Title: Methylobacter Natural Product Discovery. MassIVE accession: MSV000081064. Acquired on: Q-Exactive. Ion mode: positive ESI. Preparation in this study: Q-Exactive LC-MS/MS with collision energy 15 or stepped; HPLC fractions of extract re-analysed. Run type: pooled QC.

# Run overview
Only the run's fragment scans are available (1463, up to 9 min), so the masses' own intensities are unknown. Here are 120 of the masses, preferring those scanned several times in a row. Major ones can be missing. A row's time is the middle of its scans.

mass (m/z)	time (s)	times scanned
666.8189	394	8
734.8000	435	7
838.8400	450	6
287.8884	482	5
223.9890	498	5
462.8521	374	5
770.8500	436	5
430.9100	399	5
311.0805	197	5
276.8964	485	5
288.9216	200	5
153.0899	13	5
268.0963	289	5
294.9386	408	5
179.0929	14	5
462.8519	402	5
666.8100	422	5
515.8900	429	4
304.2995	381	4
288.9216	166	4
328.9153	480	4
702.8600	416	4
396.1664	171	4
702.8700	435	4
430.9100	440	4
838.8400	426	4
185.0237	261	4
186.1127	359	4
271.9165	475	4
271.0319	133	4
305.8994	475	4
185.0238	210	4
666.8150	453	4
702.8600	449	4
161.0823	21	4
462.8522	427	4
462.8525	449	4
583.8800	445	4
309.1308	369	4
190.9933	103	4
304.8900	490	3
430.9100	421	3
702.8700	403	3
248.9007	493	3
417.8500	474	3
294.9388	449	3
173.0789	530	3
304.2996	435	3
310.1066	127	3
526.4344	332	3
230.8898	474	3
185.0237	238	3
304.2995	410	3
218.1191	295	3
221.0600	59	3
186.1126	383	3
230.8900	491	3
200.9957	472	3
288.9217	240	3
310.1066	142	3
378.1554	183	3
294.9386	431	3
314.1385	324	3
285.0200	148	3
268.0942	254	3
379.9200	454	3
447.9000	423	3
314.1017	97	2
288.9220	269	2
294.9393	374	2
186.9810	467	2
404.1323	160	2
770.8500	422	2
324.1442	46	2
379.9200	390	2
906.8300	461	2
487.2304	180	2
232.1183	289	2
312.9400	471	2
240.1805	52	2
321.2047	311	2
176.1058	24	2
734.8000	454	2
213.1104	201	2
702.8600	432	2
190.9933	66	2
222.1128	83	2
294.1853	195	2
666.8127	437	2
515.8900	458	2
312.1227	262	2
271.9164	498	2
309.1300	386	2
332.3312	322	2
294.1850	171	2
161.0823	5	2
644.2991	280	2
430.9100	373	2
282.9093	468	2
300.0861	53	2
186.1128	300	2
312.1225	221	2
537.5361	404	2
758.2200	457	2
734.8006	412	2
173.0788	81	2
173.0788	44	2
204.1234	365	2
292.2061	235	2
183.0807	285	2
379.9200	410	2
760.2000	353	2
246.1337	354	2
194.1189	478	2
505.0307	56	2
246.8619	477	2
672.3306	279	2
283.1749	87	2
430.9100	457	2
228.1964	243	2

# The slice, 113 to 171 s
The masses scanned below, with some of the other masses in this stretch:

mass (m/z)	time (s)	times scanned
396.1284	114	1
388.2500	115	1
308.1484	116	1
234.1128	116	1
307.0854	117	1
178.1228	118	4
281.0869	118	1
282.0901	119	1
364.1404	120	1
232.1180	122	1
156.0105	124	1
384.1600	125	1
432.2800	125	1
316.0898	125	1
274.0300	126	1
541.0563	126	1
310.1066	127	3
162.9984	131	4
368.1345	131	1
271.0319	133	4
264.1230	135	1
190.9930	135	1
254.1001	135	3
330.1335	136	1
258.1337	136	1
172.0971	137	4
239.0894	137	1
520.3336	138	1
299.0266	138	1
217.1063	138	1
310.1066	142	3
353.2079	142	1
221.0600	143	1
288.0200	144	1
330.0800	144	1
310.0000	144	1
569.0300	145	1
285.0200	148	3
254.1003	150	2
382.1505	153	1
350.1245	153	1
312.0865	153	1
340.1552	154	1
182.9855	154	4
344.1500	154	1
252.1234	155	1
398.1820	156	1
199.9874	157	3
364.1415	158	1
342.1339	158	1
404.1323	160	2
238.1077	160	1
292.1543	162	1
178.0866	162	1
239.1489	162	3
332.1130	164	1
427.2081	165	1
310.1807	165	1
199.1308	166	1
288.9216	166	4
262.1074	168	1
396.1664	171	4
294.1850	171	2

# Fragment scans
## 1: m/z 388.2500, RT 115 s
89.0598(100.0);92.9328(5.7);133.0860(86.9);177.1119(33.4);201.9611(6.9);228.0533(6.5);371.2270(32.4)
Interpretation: Tentative formulas, best first: C20H38NO4S+ 0.65. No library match.

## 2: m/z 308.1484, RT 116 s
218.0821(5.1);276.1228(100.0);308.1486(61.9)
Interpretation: Ion C16H22NO5+, likely [M+H]+ of C16H21NO5; structure open.
Peaks: 308.1486: C16H22NO5+ (precursor); 276.1228: C15H18NO4+ loss of CH4O; 218.0821: C12H12NO3+ loss of C4H10O2

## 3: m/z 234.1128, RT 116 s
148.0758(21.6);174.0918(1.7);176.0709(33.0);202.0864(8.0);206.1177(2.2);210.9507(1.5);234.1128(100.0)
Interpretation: Ion formula C13H16NO3+; adduct and structure open.
Peaks: 234.1128: C13H16NO3+ (precursor); 206.1177: C12H16NO2+ loss of CO; 202.0864: C12H12NO2+ loss of CH4O; 176.0709: C10H10NO2+ loss of C3H6O; 174.0918: C11H12NO+ loss of C2H4O2; 148.0758: C9H10NO+ loss of C4H6O2

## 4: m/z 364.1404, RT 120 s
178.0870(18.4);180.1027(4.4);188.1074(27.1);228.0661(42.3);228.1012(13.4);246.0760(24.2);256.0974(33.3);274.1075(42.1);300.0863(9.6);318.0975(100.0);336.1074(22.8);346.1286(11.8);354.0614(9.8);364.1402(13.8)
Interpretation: Ion C18H22NO7+, likely [M+H]+ of C18H21NO7; structure open.
Peaks: 364.1402: C18H22NO7+ (precursor); 346.1286: C18H20NO6+ loss of H2O; 336.1074: C16H18NO7+ loss of C2H4; 318.0975: C16H16NO6+ loss of C2H6O; 300.0863: C16H14NO5+; 274.1075: C15H16NO4+ loss of C3H6O3; 256.0974: C15H14NO3+; 246.0760: C13H12NO4+; 228.1012: C14H14NO2+; 228.0661: C13H10NO3+; 188.1074: C12H14NO+; 180.1027: C10H14NO2+; 178.0870: C10H12NO2+

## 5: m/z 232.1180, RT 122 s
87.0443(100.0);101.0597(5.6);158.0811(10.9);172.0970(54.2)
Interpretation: Ion C10H18NO5+, likely [M+H]+ of C10H17NO5; structure open. Class: Carboxylic acids and derivatives.
Possible structures for C10H17NO5 [M+H]+ (probability): 2-[acetyl(2-acetyloxyethyl)amino]ethyl acetate, CC(=O)OCCN(CCOC(C)=O)C(C)=O (0.32); other (0.68)
Peaks: 172.0970: C8H14NO3+ loss of C2H4O2; 158.0811: C7H12NO3+ loss of C3H6O2; 101.0597: C5H9O2+; 87.0443: C4H7O2+

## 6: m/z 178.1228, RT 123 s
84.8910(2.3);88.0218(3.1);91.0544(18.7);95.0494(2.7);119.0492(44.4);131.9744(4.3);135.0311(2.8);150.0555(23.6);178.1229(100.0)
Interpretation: Ion formula C11H16NO+; adduct and structure open.
Possible structures for C11H16NO [M]+ (probability): [(E)-2-(4-hydroxyphenyl)ethenyl]-trimethylazanium, C[N+](C)(C)C=Cc1ccc(O)cc1 (0.12); trimethyl(phenacyl)azanium, C[N+](C)(C)CC(=O)c1ccccc1 (0.10); trimethyl-(4-methylbenzoyl)azanium, Cc1ccc(C(=O)[N+](C)(C)C)cc1 (0.06); (2-formylphenyl)methyl-trimethylazanium, C[N+](C)(C)Cc1ccccc1C=O (0.05); other (0.67)
Peaks: 178.1229: C11H16NO+ (precursor); 119.0492: C8H7O+ loss of C3H9N; 95.0494: C6H7O+ loss of C5H9N; 91.0544: C7H7+ loss of C4H9NO

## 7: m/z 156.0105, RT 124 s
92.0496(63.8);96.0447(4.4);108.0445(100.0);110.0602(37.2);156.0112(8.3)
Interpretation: C6H7NO3S, seen as [M+H-H2O]+; assigned to Sulfanilic acid, Nc1ccc(S(=O)(=O)O)cc1. Class: Benzene and substituted derivatives.
Possible structures for C6H7NO3S [M+H-H2O]+ (probability): Sulfanilic acid, Nc1ccc(S(=O)(=O)O)cc1 (0.96); other (0.04)
Peaks: 156.0112: C6H6NO2S+ (precursor); 108.0445: C6H6NO+ loss of OS; 96.0447: C5H6NO+ loss of COS; 92.0496: C6H6N+ from *c1ccc(N)cc1

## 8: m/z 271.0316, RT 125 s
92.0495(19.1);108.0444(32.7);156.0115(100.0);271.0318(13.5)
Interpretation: Neutral formula C9H10N4O2S2 ([M+H]+); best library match sulfamethizole, SMILES Cc1nnc(NS(=O)(=O)c2ccc(N)cc2)s1. Belongs to Benzene and substituted derivatives.
Peaks: 271.0318: C9H11N4O2S2+ (precursor); 156.0115: C6H6NO2S+ from *S(=O)(=O)c1ccc(N)cc1; 108.0444: C6H6NO+; 92.0495: C6H6N+ from *c1ccc(N)cc1

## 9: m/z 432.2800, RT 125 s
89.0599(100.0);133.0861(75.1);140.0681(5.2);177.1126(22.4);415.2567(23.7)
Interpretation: Likely Nonaethylene glycol, OCCOCCOCCOCCOCCOCCOCCOCCOCCO (C18H38O10, [M+NH4]+). Class: Organooxygen compounds.
Possible structures for C18H38O10 [M+NH4]+ (probability): Nonaethylene glycol, OCCOCCOCCOCCOCCOCCOCCOCCOCCO (0.88); other (0.12)
Peaks: 415.2567: C18H39O10+ loss of NH3; 177.1126: C8H17O4+ from *CCOCCOCCOCCO; 133.0861: C6H13O3+ from *CCOCCOCCO; 89.0599: C4H9O2+ from *CCOCCO

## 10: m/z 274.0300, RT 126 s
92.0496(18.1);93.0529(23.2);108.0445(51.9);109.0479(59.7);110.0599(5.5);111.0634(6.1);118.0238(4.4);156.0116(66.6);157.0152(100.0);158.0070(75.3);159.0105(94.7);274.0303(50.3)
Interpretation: Tentative formulas, best first: C10H13NO4PS+ 0.09. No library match.

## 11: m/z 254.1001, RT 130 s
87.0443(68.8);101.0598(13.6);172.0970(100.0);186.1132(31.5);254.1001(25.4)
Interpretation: Tentatively 2-[acetyl(2-acetyloxyethyl)amino]ethyl acetate, CC(=O)OCCN(CCOC(C)=O)C(C)=O (C10H17NO5, [M+Na]+). Class: Carboxylic acids and derivatives.
Possible structures for C10H17NO5 [M+Na]+ (probability): 2-[acetyl(2-acetyloxyethyl)amino]ethyl acetate, CC(=O)OCCN(CCOC(C)=O)C(C)=O (0.65); other (0.35)
Peaks: 254.1001: C10H17NNaO5+ (precursor); 186.1132: C9H16NO3+ loss of CHNaO2; 172.0970: C8H14NO3+ loss of C2H3NaO2; 101.0598: C5H9O2+; 87.0443: C4H7O2+

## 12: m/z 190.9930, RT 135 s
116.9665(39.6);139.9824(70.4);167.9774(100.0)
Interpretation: Likely inorganic or metal-containing ion.

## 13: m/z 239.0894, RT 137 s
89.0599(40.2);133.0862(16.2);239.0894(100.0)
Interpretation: Tentatively Lactone G (AA-DEG), O=C1CCCCC(=O)OCCOCCO1 (C10H16O5, [M+Na]+). Another ion of the same compound would help confirm this.
Peaks: 239.0894: C10H16NaO5+ (precursor); 133.0862: C6H13O3+; 89.0599: C4H9O2+

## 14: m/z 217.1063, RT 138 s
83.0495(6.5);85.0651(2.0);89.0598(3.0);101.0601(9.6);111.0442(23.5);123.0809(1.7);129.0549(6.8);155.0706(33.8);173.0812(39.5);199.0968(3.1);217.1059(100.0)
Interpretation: Tentatively Lactone G (AA-DEG), O=C1CCCCC(=O)OCCOCCO1 or a related isomer (C10H16O5, [M+H]+).
Possible structures for C10H16O5 [M+H]+ (probability): Lactone G (AA-DEG), O=C1CCCCC(=O)OCCOCCO1 (0.48); other (0.52)
Peaks: 217.1059: C10H17O5+ (precursor); 199.0968: C10H15O4+ loss of H2O; 173.0812: C8H13O4+ loss of C2H4O; 155.0706: C8H11O3+ loss of C2H6O2; 129.0549: C6H9O3+ loss of C4H8O2; 123.0809: C8H11O+ loss of C2H6O4; 111.0442: C6H7O2+; 101.0601: C5H9O2+; 89.0598: C4H9O2+; 85.0651: C5H9O+; 83.0495: C5H7O+

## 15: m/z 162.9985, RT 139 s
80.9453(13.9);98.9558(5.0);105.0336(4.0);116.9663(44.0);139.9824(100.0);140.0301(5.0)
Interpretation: Likely inorganic or metal-containing ion.

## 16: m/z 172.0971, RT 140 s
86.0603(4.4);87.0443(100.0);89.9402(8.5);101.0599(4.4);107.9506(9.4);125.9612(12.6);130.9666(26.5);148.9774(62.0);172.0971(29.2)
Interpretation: Tentative composition C8H14NO3+. The call may need more than this one scan.

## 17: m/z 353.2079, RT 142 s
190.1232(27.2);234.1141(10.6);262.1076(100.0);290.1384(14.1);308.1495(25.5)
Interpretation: Neutral losses: C2H7N to 308.1495. Tentative formulas, best first: C18H29N2O5+ 0.11. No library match.

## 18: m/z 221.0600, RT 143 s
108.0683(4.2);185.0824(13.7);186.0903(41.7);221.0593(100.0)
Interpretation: Neutral losses: HCl to 185.0824. Tentative formulas, best first: C10H10ClN4+ 0.20. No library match.

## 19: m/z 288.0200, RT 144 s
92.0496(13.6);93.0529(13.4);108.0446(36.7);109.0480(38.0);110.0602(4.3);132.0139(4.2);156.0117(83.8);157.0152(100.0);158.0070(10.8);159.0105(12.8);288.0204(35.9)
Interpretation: Tentatively Cc1onc(NS(=O)(=O)c2ccc(N)cc2)c1Cl (C10H10ClN3O3S, [M+H]+).
Possible structures for C10H10ClN3O3S [M+H]+ (probability): Cc1onc(NS(=O)(=O)c2ccc(N)cc2)c1Cl (0.65); other (0.35)
Peaks: 288.0204: C10H11ClN3O3S+ (precursor); 159.0105: C6H7O3S+; 156.0117: C6H6NO2S+; 110.0602: C6H8NO+; 108.0446: C6H6NO+; 92.0496: C6H6N+

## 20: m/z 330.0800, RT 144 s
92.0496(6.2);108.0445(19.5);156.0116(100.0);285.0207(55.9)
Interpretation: Tentative formulas, best first: C17H16NO4S+ 0.51. The first would be C17H15NO4S as [M+H]+. If C17H16NO4S+: assigned product ions: 285.0207 C15H9O4S+, 156.0116 C6H6NO2S+, 108.0445 C6H6NO+, 92.0496 C6H6N+. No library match.

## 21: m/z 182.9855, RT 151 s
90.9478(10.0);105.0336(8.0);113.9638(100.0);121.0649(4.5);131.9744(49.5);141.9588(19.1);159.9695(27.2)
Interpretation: Likely inorganic or metal-containing ion.

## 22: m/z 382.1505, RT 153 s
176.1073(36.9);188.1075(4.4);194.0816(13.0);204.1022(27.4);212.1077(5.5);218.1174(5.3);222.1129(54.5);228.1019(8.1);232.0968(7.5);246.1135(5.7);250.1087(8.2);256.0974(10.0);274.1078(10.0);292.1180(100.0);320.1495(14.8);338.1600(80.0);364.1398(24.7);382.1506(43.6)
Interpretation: Ion C18H24NO8+, likely [M+H]+ of C18H23NO8; structure open.
Peaks: 382.1506: C18H24NO8+ (precursor); 364.1398: C18H22NO7+ loss of H2O; 338.1600: C17H24NO6+ loss of CO2; 320.1495: C17H22NO5+ loss of CH2O3; 292.1180: C15H18NO5+ loss of C3H6O3; 274.1078: C15H16NO4+; 256.0974: C15H14NO3+; 250.1087: C13H16NO4+; 246.1135: C14H16NO3+; 232.0968: C13H14NO3+; 228.1019: C14H14NO2+; 222.1129: C12H16NO3+; 218.1174: C13H16NO2+; 212.1077: C14H14NO+; 204.1022: C12H14NO2+; 194.0816: C10H12NO3+; 188.1075: C12H14NO+; 176.1073: C11H14NO+

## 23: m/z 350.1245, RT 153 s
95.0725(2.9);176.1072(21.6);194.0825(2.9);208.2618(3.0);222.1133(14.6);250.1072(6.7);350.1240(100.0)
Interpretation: Tentative formulas, best first: C17H20NO7+ 0.54. If C17H20NO7+: assigned ions: 250.1072 C13H16NO4+, 222.1133 C12H16NO3+, 194.0825 C10H12NO3+, 176.1072 C11H14NO+. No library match.

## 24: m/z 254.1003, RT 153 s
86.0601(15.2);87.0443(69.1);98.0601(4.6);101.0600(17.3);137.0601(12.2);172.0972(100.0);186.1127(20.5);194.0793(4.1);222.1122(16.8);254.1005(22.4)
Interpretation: Tentatively 2-[acetyl(2-acetyloxyethyl)amino]ethyl acetate, CC(=O)OCCN(CCOC(C)=O)C(C)=O (C10H17NO5, [M+Na]+). Class: Carboxylic acids and derivatives.
Possible structures for C10H17NO5 [M+Na]+ (probability): 2-[acetyl(2-acetyloxyethyl)amino]ethyl acetate, CC(=O)OCCN(CCOC(C)=O)C(C)=O (0.63); other (0.37)
Peaks: 254.1005: C10H17NNaO5+ (precursor); 194.0793: C8H13NNaO3+ loss of C2H4O2; 186.1127: C9H16NO3+ loss of CHNaO2; 172.0972: C8H14NO3+ loss of C2H3NaO2; 137.0601: C8H9O2+; 101.0600: C5H9O2+; 98.0601: C5H8NO+; 87.0443: C4H7O2+; 86.0601: C4H8NO+

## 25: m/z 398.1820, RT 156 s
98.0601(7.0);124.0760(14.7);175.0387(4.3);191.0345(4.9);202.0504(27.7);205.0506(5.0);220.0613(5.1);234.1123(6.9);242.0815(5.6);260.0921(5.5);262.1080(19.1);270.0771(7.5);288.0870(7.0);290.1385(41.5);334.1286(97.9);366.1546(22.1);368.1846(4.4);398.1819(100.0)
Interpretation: Neutral losses: CH4O to 366.1546. No confident formula. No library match.

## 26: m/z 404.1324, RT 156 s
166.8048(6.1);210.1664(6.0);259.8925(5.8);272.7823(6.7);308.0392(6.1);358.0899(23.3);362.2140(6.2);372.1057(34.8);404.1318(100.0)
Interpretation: Ion C18H23NNaO8+, likely [M+Na]+ of C18H23NO8; structure open. Another ion of the same compound would help confirm this.
Peaks: 404.1318: C18H23NNaO8+ (precursor); 372.1057: C17H19NNaO7+ loss of CH4O; 358.0899: C16H17NNaO7+ loss of C2H6O

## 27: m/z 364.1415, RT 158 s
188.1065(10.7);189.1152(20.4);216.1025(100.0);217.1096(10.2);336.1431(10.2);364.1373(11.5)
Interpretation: Tentative formulas, best first: C18H22NO7+ 0.18. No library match.

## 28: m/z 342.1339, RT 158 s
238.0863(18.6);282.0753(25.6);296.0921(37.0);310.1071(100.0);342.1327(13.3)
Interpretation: Tentative composition C19H20NO5+.
Peaks: 342.1327: C19H20NO5+ (precursor); 310.1071: C18H16NO4+ loss of CH4O; 296.0921: C17H14NO4+ loss of C2H6O; 282.0753: C16H12NO4+ loss of C3H8O; 238.0863: C15H12NO2+

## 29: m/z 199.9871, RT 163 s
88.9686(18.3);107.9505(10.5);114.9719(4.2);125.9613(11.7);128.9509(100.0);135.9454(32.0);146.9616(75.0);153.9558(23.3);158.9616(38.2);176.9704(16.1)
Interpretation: Likely inorganic or metal-containing ion.

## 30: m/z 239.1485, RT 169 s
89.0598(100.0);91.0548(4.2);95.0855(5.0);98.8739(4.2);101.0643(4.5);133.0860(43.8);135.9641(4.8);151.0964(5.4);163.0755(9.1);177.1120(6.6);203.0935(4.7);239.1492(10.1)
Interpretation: Likely pentaethylene glycol, OCCOCCOCCOCCOCCO or a close isomer (C10H22O6, [M+H]+). Class: Organooxygen compounds.
Possible structures for C10H22O6 [M+H]+ (probability): pentaethylene glycol, OCCOCCOCCOCCOCCO (0.44); other (0.56)
Peaks: 239.1492: C10H23O6+ (precursor); 177.1120: C8H17O4+ loss of C2H6O2; 151.0964: C6H15O4+ loss of C4H8O2; 133.0860: C6H13O3+; 95.0855: C7H11+; 91.0548: C7H7+; 89.0598: C4H9O2+

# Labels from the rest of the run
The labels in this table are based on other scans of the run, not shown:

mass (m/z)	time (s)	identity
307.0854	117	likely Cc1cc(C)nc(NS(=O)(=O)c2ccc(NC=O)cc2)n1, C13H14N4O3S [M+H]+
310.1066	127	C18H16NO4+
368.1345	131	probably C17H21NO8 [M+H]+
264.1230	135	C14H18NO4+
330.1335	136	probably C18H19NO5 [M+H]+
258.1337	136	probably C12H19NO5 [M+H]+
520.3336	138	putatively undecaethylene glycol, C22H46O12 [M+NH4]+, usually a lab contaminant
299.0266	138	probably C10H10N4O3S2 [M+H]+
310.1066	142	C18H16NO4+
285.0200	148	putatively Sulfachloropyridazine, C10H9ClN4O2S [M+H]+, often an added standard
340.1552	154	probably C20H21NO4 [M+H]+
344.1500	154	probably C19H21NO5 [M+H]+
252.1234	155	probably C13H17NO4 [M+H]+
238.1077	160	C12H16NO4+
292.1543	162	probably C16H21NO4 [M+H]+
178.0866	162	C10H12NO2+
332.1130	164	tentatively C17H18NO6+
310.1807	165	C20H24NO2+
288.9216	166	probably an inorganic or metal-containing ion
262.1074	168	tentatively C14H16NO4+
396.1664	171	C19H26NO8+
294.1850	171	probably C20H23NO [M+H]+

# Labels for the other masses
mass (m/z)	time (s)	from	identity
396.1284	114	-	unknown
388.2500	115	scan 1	unknown
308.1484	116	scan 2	probably C16H21NO5 [M+H]+
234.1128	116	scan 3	C13H16NO3+
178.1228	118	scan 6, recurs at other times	C11H16NO+ (perhaps background, or a peak's tail)
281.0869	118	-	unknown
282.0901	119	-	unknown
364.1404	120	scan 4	probably C18H21NO7 [M+H]+
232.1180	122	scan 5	probably C10H17NO5 [M+H]+
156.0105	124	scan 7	Sulfanilic acid, C6H7NO3S [M+H-H2O]+, usually a lab contaminant
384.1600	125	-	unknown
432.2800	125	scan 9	likely Nonaethylene glycol, C18H38O10 [M+NH4]+, usually a lab contaminant
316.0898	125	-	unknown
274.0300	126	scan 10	unknown
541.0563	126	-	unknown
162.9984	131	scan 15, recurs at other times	probably an inorganic or metal-containing ion (perhaps background, or a peak's tail)
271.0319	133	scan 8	putatively sulfamethizole, C9H10N4O2S2 [M+H]+, often an added standard
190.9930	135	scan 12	probably an inorganic or metal-containing ion
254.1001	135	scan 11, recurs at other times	tentatively 2-[acetyl(2-acetyloxyethyl)amino]ethyl acetate, C10H17NO5 [M+Na]+, usually a lab contaminant (perhaps background, or a peak's tail)
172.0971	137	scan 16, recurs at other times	tentatively C8H14NO3+ (perhaps background, or a peak's tail)
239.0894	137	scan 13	tentatively Lactone G (AA-DEG), C10H16O5 [M+Na]+, usually a lab contaminant
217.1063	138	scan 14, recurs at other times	tentatively Lactone G (AA-DEG) or an isomer, C10H16O5 [M+H]+, usually a lab contaminant (perhaps background, or a peak's tail)
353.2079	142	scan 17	unknown
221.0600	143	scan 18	unknown
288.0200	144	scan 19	tentatively Cc1onc(NS(=O)(=O)c2ccc(N)cc2)c1Cl, C10H10ClN3O3S [M+H]+, often an added standard
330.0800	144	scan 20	unknown
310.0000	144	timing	probably [M+Na]+ of the molecule that gives 288.0200 (tentatively Cc1onc(NS(=O)(=O)c2ccc(N)cc2)c1Cl), often an added standard
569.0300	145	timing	probably [2M+H]+ of the molecule that gives 285.0200 (putatively Sulfachloropyridazine), often an added standard
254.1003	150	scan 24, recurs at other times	tentatively 2-[acetyl(2-acetyloxyethyl)amino]ethyl acetate, C10H17NO5 [M+Na]+, usually a lab contaminant (perhaps background, or a peak's tail)
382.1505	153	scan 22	probably C18H23NO8 [M+H]+
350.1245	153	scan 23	unknown
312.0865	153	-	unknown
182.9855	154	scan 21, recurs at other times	probably an inorganic or metal-containing ion (perhaps background, or a peak's tail)
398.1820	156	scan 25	unknown
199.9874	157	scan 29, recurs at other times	probably an inorganic or metal-containing ion (perhaps background, or a peak's tail)
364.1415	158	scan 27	unknown
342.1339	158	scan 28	tentatively C19H20NO5+
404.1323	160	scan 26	probably C18H23NO8 [M+Na]+
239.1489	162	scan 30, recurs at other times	likely pentaethylene glycol or an isomer, C10H22O6 [M+H]+, usually a lab contaminant (perhaps background, or a peak's tail)
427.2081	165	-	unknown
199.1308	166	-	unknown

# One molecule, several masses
- At 144 s, 2 masses probably come from one molecule, tentatively Cc1onc(NS(=O)(=O)c2ccc(N)cc2)c1Cl (C10H10ClN3O3S), often an added standard: 288.0200 [M+H]+ and 310.0000 [M+Na]+.
- At 148 s, 2 masses probably come from one molecule, putatively Sulfachloropyridazine (C10H9ClN4O2S), often an added standard: 285.0200 [M+H]+ and 569.0300 [2M+H]+.